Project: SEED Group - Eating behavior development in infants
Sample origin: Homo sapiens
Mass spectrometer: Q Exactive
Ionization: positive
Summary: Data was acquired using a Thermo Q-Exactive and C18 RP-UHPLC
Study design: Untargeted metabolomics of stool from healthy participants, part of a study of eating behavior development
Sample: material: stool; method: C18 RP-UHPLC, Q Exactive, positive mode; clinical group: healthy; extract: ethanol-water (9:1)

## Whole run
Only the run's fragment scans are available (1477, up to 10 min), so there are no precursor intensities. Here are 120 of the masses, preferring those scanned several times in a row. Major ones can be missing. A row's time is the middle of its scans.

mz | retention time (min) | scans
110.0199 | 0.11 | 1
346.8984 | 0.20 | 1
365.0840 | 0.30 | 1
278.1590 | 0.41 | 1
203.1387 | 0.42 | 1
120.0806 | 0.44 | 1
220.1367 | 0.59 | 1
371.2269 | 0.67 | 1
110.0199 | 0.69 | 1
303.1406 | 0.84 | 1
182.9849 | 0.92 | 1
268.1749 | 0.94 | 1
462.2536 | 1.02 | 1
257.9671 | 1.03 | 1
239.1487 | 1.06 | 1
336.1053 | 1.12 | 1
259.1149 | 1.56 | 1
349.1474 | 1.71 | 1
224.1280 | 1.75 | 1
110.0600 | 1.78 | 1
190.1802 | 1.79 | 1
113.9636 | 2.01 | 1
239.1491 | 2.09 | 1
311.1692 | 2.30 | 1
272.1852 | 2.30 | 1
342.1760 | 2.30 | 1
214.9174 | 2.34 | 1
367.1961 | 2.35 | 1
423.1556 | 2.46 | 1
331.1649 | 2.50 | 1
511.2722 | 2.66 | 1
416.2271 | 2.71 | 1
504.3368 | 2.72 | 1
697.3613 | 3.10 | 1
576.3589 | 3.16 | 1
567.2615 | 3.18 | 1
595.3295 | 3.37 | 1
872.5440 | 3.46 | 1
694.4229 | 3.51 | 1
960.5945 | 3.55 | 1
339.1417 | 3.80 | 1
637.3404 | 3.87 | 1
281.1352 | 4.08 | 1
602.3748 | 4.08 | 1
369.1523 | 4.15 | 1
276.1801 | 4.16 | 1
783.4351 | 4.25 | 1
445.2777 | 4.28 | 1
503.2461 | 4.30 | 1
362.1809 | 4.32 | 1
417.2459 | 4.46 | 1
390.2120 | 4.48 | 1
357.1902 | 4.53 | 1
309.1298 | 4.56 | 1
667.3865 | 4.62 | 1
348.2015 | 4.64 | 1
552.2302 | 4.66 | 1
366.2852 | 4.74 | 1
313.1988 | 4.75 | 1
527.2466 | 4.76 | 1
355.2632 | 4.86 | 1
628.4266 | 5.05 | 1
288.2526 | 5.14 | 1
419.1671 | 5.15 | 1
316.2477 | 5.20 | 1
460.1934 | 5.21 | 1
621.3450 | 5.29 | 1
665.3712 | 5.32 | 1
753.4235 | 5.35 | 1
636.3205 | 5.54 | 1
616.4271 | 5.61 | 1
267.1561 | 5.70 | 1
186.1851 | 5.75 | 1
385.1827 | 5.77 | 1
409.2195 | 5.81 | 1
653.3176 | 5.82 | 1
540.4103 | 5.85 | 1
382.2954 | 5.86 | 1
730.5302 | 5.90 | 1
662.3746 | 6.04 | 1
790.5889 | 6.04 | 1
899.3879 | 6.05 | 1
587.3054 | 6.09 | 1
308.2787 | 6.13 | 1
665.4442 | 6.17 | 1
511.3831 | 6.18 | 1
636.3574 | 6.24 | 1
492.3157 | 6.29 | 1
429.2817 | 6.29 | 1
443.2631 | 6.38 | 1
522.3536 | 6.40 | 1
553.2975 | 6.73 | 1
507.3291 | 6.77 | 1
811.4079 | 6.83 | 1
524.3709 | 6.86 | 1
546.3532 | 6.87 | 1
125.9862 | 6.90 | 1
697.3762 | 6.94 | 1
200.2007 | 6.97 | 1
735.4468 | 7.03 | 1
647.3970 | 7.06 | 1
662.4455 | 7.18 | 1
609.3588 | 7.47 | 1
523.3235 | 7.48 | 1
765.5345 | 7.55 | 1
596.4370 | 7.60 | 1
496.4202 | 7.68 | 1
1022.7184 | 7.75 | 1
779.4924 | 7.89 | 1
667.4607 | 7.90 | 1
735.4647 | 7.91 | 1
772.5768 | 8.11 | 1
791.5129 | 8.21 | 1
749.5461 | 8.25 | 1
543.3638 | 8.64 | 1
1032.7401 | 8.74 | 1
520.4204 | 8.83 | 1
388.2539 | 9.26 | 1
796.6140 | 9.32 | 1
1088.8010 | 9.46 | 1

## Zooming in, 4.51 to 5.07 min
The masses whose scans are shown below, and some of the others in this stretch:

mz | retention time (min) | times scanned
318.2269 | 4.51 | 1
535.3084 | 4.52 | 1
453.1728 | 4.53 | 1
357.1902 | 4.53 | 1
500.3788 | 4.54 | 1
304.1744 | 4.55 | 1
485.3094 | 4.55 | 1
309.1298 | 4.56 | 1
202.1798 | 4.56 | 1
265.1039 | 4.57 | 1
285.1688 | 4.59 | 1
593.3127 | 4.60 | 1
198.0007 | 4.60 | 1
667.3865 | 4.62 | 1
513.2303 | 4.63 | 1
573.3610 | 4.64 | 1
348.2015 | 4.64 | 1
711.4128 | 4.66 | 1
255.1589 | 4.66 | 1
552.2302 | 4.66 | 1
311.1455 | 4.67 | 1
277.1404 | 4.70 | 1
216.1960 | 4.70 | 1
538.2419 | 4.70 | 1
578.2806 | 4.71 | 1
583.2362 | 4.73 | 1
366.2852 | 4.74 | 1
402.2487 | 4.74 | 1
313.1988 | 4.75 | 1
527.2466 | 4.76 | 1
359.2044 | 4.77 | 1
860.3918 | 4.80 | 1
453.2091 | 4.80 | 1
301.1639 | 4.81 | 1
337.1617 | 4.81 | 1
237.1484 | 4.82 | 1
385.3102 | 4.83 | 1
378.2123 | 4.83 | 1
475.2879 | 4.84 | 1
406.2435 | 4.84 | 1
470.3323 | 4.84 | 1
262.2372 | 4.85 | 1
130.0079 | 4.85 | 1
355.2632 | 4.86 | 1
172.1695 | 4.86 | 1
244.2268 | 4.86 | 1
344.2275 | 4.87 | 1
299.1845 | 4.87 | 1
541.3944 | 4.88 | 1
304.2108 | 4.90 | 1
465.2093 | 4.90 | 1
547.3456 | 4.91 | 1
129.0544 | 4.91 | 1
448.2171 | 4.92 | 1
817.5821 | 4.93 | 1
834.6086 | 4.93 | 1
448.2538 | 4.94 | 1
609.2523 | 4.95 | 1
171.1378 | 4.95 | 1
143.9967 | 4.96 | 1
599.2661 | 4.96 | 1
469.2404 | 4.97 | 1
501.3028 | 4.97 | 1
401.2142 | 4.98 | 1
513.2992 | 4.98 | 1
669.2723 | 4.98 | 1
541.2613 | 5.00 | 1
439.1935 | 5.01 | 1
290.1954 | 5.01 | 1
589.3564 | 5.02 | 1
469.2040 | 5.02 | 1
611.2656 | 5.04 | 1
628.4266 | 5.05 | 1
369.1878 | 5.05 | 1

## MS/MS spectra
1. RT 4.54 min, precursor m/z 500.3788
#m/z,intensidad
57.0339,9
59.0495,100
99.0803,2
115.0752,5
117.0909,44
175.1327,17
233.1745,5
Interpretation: Likely PPG (8), CC(O)COC(C)COC(C)COC(C)COC(C)COC(C)COC(C)COC(C)CO (C24H50O9, [M+NH4]+). Likely class: Organooxygen compounds.
Assigned peaks: 233.1745: C12H25O4+; 175.1327: C9H19O3+; 117.0909: C6H13O2+; 115.0752: C6H11O2+; 59.0495: C3H7O+; 57.0339: C3H5O+
Structure candidates for C24H50O9 [M+NH4]+, most likely first: PPG (8), CC(O)COC(C)COC(C)COC(C)COC(C)COC(C)COC(C)COC(C)CO 72%; CC(O)COC(C)COC(C)COC(C)COCC(C)OCC(C)OCC(C)OCC(C)O 6%; something else 22%

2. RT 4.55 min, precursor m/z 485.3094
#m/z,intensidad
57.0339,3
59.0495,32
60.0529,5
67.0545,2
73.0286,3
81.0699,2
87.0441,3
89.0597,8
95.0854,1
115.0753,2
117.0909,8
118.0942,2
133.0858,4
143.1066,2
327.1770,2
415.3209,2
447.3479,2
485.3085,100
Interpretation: Small ions: 143.1066 C8H15O2+, 117.0909 C6H13O2+, 115.0753 C6H11O2+, 89.0597 C4H9O2+, 87.0441 C4H7O2+, 73.0286 C3H5O2+, 59.0495 C3H7O+, 57.0339 C3H5O+. Formula candidates: C26H45O8+, score 0.20.

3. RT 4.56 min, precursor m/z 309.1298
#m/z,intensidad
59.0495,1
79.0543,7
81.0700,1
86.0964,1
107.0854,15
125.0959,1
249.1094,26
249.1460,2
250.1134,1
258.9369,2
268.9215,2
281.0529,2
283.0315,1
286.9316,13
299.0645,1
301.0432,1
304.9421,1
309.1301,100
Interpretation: Best ion formula, uncertain: C14H22NaO6+.
Assigned peaks: 309.1301: precursor; 249.1094: C12H18NaO4+; 107.0854: C8H11+; 81.0700: C6H9+; 79.0543: C6H7+; 59.0495: C3H7O+

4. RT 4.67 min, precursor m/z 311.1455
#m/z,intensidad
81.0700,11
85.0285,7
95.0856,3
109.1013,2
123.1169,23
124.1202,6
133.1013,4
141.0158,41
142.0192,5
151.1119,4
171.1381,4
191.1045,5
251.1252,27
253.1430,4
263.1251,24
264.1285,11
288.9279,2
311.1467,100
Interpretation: Best ion formula, uncertain: C14H24NaO6+.
Assigned peaks: 311.1467: precursor; 263.1251: C13H20NaO4+; 253.1430: C14H21O4+; 251.1252: C12H20NaO4+; 191.1045: C10H16NaO2+; 171.1381: C10H19O2+; 151.1119: C10H15O+; 141.0158: C4H6NaO4+; 123.1169: C9H15+; 109.1013: C8H13+; 95.0856: C7H11+; 85.0285: C4H5O2+; 81.0700: C6H9+

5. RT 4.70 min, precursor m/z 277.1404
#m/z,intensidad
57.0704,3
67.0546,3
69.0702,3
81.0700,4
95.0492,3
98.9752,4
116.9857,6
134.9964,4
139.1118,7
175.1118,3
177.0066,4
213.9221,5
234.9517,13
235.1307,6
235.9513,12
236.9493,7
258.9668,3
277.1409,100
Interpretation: Composition C14H22NaO4+; not identified further. A better scan would help confirm this.

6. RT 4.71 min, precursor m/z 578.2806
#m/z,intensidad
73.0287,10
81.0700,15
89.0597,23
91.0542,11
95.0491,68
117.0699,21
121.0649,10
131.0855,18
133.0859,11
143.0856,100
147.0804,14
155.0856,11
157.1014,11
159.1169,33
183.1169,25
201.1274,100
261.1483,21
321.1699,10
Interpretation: Likely formula C26H40O13 ([M+NH4]+, ion C26H44NO13+).
Assigned peaks: 321.1699: C18H25O5+; 261.1483: C16H21O3+; 201.1274: C14H17O+; 183.1169: C14H15+; 159.1169: C12H15+; 157.1014: C12H13+; 155.0856: C12H11+; 147.0804: C10H11O+; 143.0856: C11H11+; 131.0855: C10H11+; 121.0649: C8H9O+; 117.0699: C9H9+; 95.0491: C6H7O+; 91.0542: C7H7+; 89.0597: C4H9O2+; 81.0700: C6H9+; 73.0287: C3H5O2+

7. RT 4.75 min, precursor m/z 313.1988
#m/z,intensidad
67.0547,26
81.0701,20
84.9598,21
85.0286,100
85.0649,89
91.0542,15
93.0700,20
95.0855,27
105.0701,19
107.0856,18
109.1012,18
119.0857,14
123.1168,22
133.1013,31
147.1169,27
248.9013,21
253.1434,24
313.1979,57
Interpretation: Small ions: 147.1169 C11H15+, 123.1168 C9H15+, 119.0857 C9H11+, 109.1012 C8H13+, 107.0856 C8H11+, 105.0701 C8H9+, 95.0855 C7H11+, 93.0700 C7H9+, 91.0542 C7H7+, 85.0649 C5H9O+, 85.0286 C4H5O2+, 81.0701 C6H9+, 67.0547 C5H7+.

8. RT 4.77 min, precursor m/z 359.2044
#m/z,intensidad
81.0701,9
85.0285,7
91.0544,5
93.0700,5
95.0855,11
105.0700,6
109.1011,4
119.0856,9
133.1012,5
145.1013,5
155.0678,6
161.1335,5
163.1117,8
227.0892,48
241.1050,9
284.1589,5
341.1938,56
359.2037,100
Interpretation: Best ion formula, uncertain: C14H27N6O5+. The call may need more than this one scan.
Assigned peaks: 359.2037: precursor; 341.1938: C14H25N6O4+; 241.1050: C8H13N6O3+; 227.0892: C7H11N6O3+; 119.0856: C9H11+; 109.1011: C8H13+; 105.0700: C8H9+; 95.0855: C7H11+; 93.0700: C7H9+; 91.0544: C7H7+; 85.0285: C4H5O2+; 81.0701: C6H9+
Structure candidates for C14H26N6O5 [M+H]+, most likely first: Ser-Pro-Arg, NC(N)=NCCCC(NC(=O)C1CCCN1C(=O)C(N)CO)C(=O)O 27%; something else 73%

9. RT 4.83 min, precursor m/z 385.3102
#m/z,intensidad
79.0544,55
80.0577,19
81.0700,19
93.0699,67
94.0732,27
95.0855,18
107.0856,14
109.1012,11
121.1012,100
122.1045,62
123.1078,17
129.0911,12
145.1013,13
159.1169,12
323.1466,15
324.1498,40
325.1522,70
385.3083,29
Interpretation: Best ion formula, uncertain: C26H41O2+.
Assigned peaks: 385.3083: precursor; 159.1169: C12H15+; 145.1013: C11H13+; 129.0911: C7H13O2+; 121.1012: C9H13+; 109.1012: C8H13+; 107.0856: C8H11+; 95.0855: C7H11+; 93.0699: C7H9+; 81.0700: C6H9+; 79.0544: C6H7+

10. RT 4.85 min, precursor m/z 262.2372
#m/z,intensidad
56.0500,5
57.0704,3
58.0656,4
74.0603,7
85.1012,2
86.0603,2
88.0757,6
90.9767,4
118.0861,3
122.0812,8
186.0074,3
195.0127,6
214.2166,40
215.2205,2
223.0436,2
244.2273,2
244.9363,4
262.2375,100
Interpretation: [M+H]+ of C14H31NO3; a weak lead is N,N-bis(2-hydroxyethyl)decan-1-amine oxide, CCCCCCCCCC[N+]([O-])(CCO)CCO or something close to it.
Assigned peaks: 262.2375: precursor; 244.2273: C14H30NO2+; 214.2166: C13H28NO+; 122.0812: C4H12NO3+; 118.0861: C5H12NO2+; 88.0757: C4H10NO+; 74.0603: C3H8NO+; 58.0656: C3H8N+; 57.0704: C4H9+; 56.0500: C3H6N+

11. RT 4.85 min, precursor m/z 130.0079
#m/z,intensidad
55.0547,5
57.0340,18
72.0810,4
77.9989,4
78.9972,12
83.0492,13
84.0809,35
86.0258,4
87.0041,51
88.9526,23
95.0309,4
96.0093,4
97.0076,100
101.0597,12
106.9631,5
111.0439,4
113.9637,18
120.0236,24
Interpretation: Small ions: 57.0340 C3H5O+.

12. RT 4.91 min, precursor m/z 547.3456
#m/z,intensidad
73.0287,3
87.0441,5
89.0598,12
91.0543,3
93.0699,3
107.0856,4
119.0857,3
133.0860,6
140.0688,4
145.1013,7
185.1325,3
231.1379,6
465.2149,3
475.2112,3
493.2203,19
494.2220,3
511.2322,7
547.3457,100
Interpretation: Likely formula C26H52O10 ([M+Na]+, ion C26H52NaO10+). This ion alone may not settle the call.
Assigned peaks: 547.3457: precursor; 231.1379: C15H19O2+; 185.1325: C14H17+; 145.1013: C11H13+; 119.0857: C9H11+; 107.0856: C8H11+; 93.0699: C7H9+; 91.0543: C7H7+; 89.0598: C4H9O2+; 87.0441: C4H7O2+; 73.0287: C3H5O2+

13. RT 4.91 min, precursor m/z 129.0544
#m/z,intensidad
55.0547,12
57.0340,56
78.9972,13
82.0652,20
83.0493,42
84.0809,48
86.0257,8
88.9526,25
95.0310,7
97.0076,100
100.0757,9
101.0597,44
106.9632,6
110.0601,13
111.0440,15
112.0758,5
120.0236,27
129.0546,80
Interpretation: Losses from the precursor: H2O to 111.0440, CO to 101.0597, CH2O2 to 83.0493, C2H2O3 to 55.0547. Small ions: 111.0440 C6H7O2+, 101.0597 C5H9O2+, 83.0493 C5H7O+, 57.0340 C3H5O+, 55.0547 C4H7+.

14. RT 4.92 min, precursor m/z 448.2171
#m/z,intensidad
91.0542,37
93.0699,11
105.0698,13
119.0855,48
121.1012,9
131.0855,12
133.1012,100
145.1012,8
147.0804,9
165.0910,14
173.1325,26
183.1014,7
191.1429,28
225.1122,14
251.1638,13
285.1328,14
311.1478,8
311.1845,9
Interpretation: Likely formula C20H30O10 ([M+NH4]+, ion C20H34NO10+).
Assigned peaks: 311.1845: C17H27O5+; 311.1478: C16H23O6+; 285.1328: C14H21O6+; 251.1638: C15H23O3+; 225.1122: C12H17O4+; 191.1429: C13H19O+; 183.1014: C10H15O3+; 173.1325: C13H17+; 165.0910: C10H13O2+; 147.0804: C10H11O+; 145.1012: C11H13+; 131.0855: C10H11+; 121.1012: C9H13+; 119.0855: C9H11+; 105.0698: C8H9+; 93.0699: C7H9+; 91.0542: C7H7+
Structure candidates for C20H30O10 [M+NH4]+, most likely first: CC(=O)OC(C)CC(CC(CC1CC(OC(C)=O)CC(=O)O1)OC(C)=O)OC(C)=O 29%; CC(=O)OCC1C(COC(C)=O)C(COC(C)=O)C(COC(C)=O)C1COC(C)=O 3%; something else 68%

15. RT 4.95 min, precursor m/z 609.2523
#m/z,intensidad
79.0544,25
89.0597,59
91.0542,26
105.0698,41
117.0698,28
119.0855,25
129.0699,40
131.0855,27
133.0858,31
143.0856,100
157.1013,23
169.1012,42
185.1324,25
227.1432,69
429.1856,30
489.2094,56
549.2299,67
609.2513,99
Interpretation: Likely formula C28H42O13 ([M+Na]+, ion C28H42NaO13+).
Assigned peaks: 609.2513: precursor; 549.2299: C26H38NaO11+; 227.1432: C16H19O+; 185.1324: C14H17+; 169.1012: C13H13+; 157.1013: C12H13+; 143.0856: C11H11+; 131.0855: C10H11+; 129.0699: C10H9+; 119.0855: C9H11+; 117.0698: C9H9+; 105.0698: C8H9+; 91.0542: C7H7+; 89.0597: C4H9O2+; 79.0544: C6H7+

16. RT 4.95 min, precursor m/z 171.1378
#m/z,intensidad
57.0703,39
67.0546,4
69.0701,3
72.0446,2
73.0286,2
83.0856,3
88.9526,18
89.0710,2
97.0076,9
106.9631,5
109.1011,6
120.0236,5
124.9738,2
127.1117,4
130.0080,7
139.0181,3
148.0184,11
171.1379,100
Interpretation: [M+H-H2O]+ of C10H20O3; a weak lead is 2-hydroxyethyl octanoate, CCCCCCCC(=O)OCCO or something close to it.

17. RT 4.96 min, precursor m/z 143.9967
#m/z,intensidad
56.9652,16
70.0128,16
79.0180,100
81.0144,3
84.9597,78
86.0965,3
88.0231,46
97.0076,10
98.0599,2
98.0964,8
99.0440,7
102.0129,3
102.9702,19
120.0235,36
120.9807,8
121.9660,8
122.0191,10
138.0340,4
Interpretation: Small ions: 79.0180 C5H3O+.

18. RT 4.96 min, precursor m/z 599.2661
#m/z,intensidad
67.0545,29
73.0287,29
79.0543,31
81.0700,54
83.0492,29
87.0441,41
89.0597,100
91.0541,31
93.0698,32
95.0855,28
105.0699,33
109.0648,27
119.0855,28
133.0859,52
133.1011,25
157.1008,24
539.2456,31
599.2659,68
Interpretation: Best ion formula, uncertain: C27H44NaO13+. This ion alone may not settle the call.
Assigned peaks: 599.2659: precursor; 539.2456: C25H40NaO11+; 157.1008: C12H13+; 119.0855: C9H11+; 109.0648: C7H9O+; 105.0699: C8H9+; 95.0855: C7H11+; 93.0698: C7H9+; 91.0541: C7H7+; 89.0597: C4H9O2+; 87.0441: C4H7O2+; 83.0492: C5H7O+; 81.0700: C6H9+; 79.0543: C6H7+; 73.0287: C3H5O2+; 67.0545: C5H7+

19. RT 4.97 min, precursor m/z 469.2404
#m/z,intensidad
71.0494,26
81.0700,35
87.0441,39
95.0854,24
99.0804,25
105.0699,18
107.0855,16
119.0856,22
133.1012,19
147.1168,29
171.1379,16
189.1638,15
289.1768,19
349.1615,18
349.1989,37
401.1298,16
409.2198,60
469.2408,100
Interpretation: Best ion formula, uncertain: C22H38NaO9+. This ion alone may not settle the call.
Assigned peaks: 469.2408: precursor; 409.2198: C20H34NaO7+; 349.1989: C18H30NaO5+; 349.1615: C17H26NaO6+; 289.1768: C16H26NaO3+; 189.1638: C14H21+; 171.1379: C10H19O2+; 147.1168: C11H15+; 119.0856: C9H11+; 107.0855: C8H11+; 105.0699: C8H9+; 99.0804: C6H11O+; 95.0854: C7H11+; 87.0441: C4H7O2+; 81.0700: C6H9+; 71.0494: C4H7O+

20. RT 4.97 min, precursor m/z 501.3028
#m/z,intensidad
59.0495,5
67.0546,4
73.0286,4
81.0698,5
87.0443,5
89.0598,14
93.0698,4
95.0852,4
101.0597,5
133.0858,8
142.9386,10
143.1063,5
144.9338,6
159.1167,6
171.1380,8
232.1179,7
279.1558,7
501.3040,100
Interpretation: Small ions: 171.1380 C10H19O2+, 159.1167 C12H15+, 101.0597 C5H9O2+, 95.0852 C7H11+, 93.0698 C7H9+, 89.0598 C4H9O2+, 87.0443 C4H7O2+, 81.0698 C6H9+, 73.0286 C3H5O2+, 67.0546 C5H7+, 59.0495 C3H7O+.

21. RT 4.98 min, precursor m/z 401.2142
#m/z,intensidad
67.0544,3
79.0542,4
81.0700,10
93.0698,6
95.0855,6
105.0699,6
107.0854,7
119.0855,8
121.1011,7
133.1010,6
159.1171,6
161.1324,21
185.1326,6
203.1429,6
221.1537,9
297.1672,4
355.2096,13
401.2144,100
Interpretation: Best ion formula, uncertain: C18H34NaO8+. A better scan would help confirm this.
Assigned peaks: 401.2144: precursor; 355.2096: C17H32NaO6+; 297.1672: C14H26NaO5+; 203.1429: C14H19O+; 185.1326: C14H17+; 161.1324: C12H17+; 159.1171: C12H15+; 121.1011: C9H13+; 119.0855: C9H11+; 107.0854: C8H11+; 105.0699: C8H9+; 95.0855: C7H11+; 93.0698: C7H9+; 81.0700: C6H9+; 79.0542: C6H7+; 67.0544: C5H7+

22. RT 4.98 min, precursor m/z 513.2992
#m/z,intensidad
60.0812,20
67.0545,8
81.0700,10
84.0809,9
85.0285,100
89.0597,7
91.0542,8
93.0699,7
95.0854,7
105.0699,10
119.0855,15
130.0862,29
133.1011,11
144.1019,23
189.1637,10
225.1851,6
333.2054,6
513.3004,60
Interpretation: Formula candidates: C26H45N2O6S+, score 0.54. If C26H45N2O6S+: fragment formulas: 333.2054 C20H29O4+, 225.1851 C14H25O2+, 189.1637 C14H21+, 144.1019 C7H14NO2+, 130.0862 C6H12NO2+, 119.0855 C9H11+, 105.0699 C8H9+, 95.0854 C7H11+, 93.0699 C7H9+, 91.0542 C7H7+, 85.0285 C4H5O2+, 84.0809 C5H10N+, 81.0700 C6H9+, 67.0545 C5H7+, 60.0812 C3H10N+.

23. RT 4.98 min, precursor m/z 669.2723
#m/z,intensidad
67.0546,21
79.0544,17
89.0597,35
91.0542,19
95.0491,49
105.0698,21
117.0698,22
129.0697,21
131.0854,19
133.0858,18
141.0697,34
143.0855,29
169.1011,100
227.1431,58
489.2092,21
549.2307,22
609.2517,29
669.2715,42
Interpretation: Likely formula C30H46O15 ([M+Na]+, ion C30H46NaO15+). This ion alone may not settle the call.
Assigned peaks: 669.2715: precursor; 609.2517: C28H42NaO13+; 489.2092: C24H34NaO9+; 227.1431: C16H19O+; 169.1011: C13H13+; 143.0855: C11H11+; 141.0697: C11H9+; 131.0854: C10H11+; 129.0697: C10H9+; 117.0698: C9H9+; 105.0698: C8H9+; 95.0491: C6H7O+; 91.0542: C7H7+; 89.0597: C4H9O2+; 79.0544: C6H7+; 67.0546: C5H7+

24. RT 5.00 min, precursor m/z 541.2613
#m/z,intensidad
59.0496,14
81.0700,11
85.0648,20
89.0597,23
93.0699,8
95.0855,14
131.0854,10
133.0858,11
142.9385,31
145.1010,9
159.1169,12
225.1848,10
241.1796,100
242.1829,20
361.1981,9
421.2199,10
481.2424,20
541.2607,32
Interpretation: Best ion formula, uncertain: C27H41O11+. A better scan would help confirm this.
Assigned peaks: 541.2607: precursor; 481.2424: C25H37O9+; 241.1796: C14H25O3+; 225.1848: C14H25O2+; 159.1169: C12H15+; 145.1010: C11H13+; 131.0854: C10H11+; 95.0855: C7H11+; 93.0699: C7H9+; 89.0597: C4H9O2+; 85.0648: C5H9O+; 81.0700: C6H9+; 59.0496: C3H7O+

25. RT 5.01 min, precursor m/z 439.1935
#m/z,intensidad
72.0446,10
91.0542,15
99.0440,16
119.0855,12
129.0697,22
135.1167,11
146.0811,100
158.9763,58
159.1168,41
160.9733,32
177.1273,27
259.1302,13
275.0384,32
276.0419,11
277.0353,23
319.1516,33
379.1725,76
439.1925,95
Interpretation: Likely formula C20H32O9 ([M+Na]+, ion C20H32NaO9+).
Assigned peaks: 439.1925: precursor; 379.1725: C18H28NaO7+; 319.1516: C16H24NaO5+; 259.1302: C14H20NaO3+; 177.1273: C12H17O+; 159.1168: C12H15+; 135.1167: C10H15+; 129.0697: C10H9+; 119.0855: C9H11+; 99.0440: C5H7O2+; 91.0542: C7H7+

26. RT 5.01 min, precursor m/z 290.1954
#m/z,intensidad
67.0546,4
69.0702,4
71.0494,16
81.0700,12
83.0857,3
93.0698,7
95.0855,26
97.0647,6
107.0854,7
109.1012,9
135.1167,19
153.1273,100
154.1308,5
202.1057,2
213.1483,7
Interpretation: Likely formula C14H24O5 ([M+NH4]+, ion C14H28NO5+).
Assigned peaks: 213.1483: C12H21O3+; 153.1273: C10H17O+; 135.1167: C10H15+; 109.1012: C8H13+; 107.0854: C8H11+; 97.0647: C6H9O+; 95.0855: C7H11+; 93.0698: C7H9+; 81.0700: C6H9+; 71.0494: C4H7O+; 67.0546: C5H7+

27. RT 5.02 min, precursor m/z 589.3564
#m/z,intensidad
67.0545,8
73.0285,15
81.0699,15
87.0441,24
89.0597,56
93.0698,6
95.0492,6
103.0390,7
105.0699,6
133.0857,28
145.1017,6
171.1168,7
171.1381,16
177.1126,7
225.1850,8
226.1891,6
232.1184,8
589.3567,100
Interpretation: Small ions: 171.1381 C10H19O2+, 171.1168 C13H15+, 145.1017 C11H13+, 105.0699 C8H9+, 103.0390 C4H7O3+, 95.0492 C6H7O+, 93.0698 C7H9+, 89.0597 C4H9O2+, 87.0441 C4H7O2+, 81.0699 C6H9+, 73.0285 C3H5O2+, 67.0545 C5H7+.

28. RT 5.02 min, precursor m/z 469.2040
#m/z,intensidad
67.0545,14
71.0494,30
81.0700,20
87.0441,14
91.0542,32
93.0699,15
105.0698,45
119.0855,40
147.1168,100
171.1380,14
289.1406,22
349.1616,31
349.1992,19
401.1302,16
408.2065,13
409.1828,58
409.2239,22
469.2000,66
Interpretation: Losses from the precursor: C2H4O2 to 409.1828, C6H12O6 to 289.1406. Small ions: 171.1380 C10H19O2+, 147.1168 C11H15+, 119.0855 C9H11+, 105.0698 C8H9+, 93.0699 C7H9+, 91.0542 C7H7+, 87.0441 C4H7O2+, 81.0700 C6H9+, 71.0494 C4H7O+, 67.0545 C5H7+. Formula candidates: C21H34NaO10+, score 0.21.

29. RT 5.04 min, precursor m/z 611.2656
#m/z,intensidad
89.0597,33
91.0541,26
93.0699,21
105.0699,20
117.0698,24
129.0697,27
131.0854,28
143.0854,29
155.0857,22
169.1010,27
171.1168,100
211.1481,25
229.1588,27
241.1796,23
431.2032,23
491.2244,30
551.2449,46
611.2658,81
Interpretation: Best ion formula, uncertain: C28H44NaO13+.
Assigned peaks: 611.2658: precursor; 551.2449: C26H40NaO11+; 491.2244: C24H36NaO9+; 431.2032: C22H32NaO7+; 241.1796: C14H25O3+; 229.1588: C16H21O+; 211.1481: C16H19+; 171.1168: C13H15+; 169.1010: C13H13+; 155.0857: C12H11+; 143.0854: C11H11+; 131.0854: C10H11+; 129.0697: C10H9+; 117.0698: C9H9+; 105.0699: C8H9+; 93.0699: C7H9+; 91.0541: C7H7+; 89.0597: C4H9O2+

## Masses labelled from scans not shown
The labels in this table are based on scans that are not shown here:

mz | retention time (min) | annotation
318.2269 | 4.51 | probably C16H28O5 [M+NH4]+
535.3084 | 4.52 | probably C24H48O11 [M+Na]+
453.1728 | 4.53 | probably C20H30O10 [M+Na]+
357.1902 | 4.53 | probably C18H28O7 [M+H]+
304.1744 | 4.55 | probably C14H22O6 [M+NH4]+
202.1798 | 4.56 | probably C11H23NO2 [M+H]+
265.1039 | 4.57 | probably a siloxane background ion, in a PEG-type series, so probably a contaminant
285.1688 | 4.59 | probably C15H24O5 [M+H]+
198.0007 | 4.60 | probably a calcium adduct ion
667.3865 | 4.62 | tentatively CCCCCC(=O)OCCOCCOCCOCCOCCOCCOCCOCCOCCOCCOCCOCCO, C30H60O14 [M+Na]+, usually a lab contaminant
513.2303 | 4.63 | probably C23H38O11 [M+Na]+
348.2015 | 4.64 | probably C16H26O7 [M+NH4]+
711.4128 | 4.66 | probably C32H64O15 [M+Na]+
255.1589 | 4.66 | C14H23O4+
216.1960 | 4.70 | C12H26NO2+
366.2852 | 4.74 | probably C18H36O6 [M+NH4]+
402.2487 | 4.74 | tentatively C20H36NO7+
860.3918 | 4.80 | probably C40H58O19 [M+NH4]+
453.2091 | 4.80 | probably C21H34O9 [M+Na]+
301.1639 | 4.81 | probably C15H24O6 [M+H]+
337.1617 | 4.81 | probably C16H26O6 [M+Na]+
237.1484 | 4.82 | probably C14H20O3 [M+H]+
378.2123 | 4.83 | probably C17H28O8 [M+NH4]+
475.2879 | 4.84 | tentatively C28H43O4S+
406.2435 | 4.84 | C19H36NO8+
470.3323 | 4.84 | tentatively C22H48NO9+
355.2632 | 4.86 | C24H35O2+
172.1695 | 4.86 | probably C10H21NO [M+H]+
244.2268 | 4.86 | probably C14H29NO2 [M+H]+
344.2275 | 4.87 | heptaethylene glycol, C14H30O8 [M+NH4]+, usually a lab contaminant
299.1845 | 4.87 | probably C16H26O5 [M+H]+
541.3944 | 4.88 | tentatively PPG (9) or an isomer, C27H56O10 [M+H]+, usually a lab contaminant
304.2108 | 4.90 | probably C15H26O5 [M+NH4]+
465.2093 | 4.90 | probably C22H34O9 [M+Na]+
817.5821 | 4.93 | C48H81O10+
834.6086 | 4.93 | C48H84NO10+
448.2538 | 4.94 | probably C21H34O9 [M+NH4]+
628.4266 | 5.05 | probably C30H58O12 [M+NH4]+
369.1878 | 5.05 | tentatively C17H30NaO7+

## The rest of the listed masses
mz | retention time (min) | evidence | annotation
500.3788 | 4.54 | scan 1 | likely PPG (8), C24H50O9 [M+NH4]+, usually a lab contaminant
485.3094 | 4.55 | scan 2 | no label
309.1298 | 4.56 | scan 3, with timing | probably [M+Na]+ of the molecule that gives 304.1744 (C14H22O6)
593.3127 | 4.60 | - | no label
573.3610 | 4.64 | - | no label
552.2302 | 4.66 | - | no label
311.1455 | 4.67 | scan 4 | tentatively C14H24NaO6+
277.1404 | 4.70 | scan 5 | probably C14H22NaO4+
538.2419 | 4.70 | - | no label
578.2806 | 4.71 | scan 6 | probably C26H40O13 [M+NH4]+
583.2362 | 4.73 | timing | probably [M+Na]+ of the molecule that gives 578.2806 (C26H40O13)
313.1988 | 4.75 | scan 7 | no label
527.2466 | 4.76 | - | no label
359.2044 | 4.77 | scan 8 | tentatively C14H27N6O5+
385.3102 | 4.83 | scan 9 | tentatively C26H41O2+
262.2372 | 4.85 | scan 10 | tentatively N,N-bis(2-hydroxyethyl)decan-1-amine oxide or an isomer, C14H31NO3 [M+H]+, usually a lab contaminant
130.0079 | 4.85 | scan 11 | no label
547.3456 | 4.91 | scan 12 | probably C26H52O10 [M+Na]+
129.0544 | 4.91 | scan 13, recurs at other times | no label (perhaps background, or a peak's tail)
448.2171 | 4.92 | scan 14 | probably C20H30O10 [M+NH4]+
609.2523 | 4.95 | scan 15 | probably C28H42O13 [M+Na]+
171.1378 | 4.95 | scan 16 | tentatively 2-hydroxyethyl octanoate or an isomer, C10H20O3 [M+H-H2O]+
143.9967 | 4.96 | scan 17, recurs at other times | no label (perhaps background, or a peak's tail)
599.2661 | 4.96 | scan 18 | tentatively C27H44NaO13+
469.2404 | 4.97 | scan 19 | tentatively C22H38NaO9+
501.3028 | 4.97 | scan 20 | no label
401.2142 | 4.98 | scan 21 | tentatively C18H34NaO8+
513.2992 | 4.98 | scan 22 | no label
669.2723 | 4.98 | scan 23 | probably C30H46O15 [M+Na]+
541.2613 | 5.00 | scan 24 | tentatively C27H41O11+
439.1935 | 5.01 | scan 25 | probably C20H32O9 [M+Na]+
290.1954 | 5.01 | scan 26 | probably C14H24O5 [M+NH4]+
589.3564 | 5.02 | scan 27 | no label
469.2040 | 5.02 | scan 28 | no label
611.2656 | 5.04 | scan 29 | tentatively C28H44NaO13+

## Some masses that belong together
- At 4.55 min, 2 masses probably come from one molecule, C14H22O6: 304.1744 [M+NH4]+ and 309.1298 [M+Na]+.
- At 4.71 min, 2 masses probably come from one molecule, C26H40O13: 578.2806 [M+NH4]+ and 583.2362 [M+Na]+.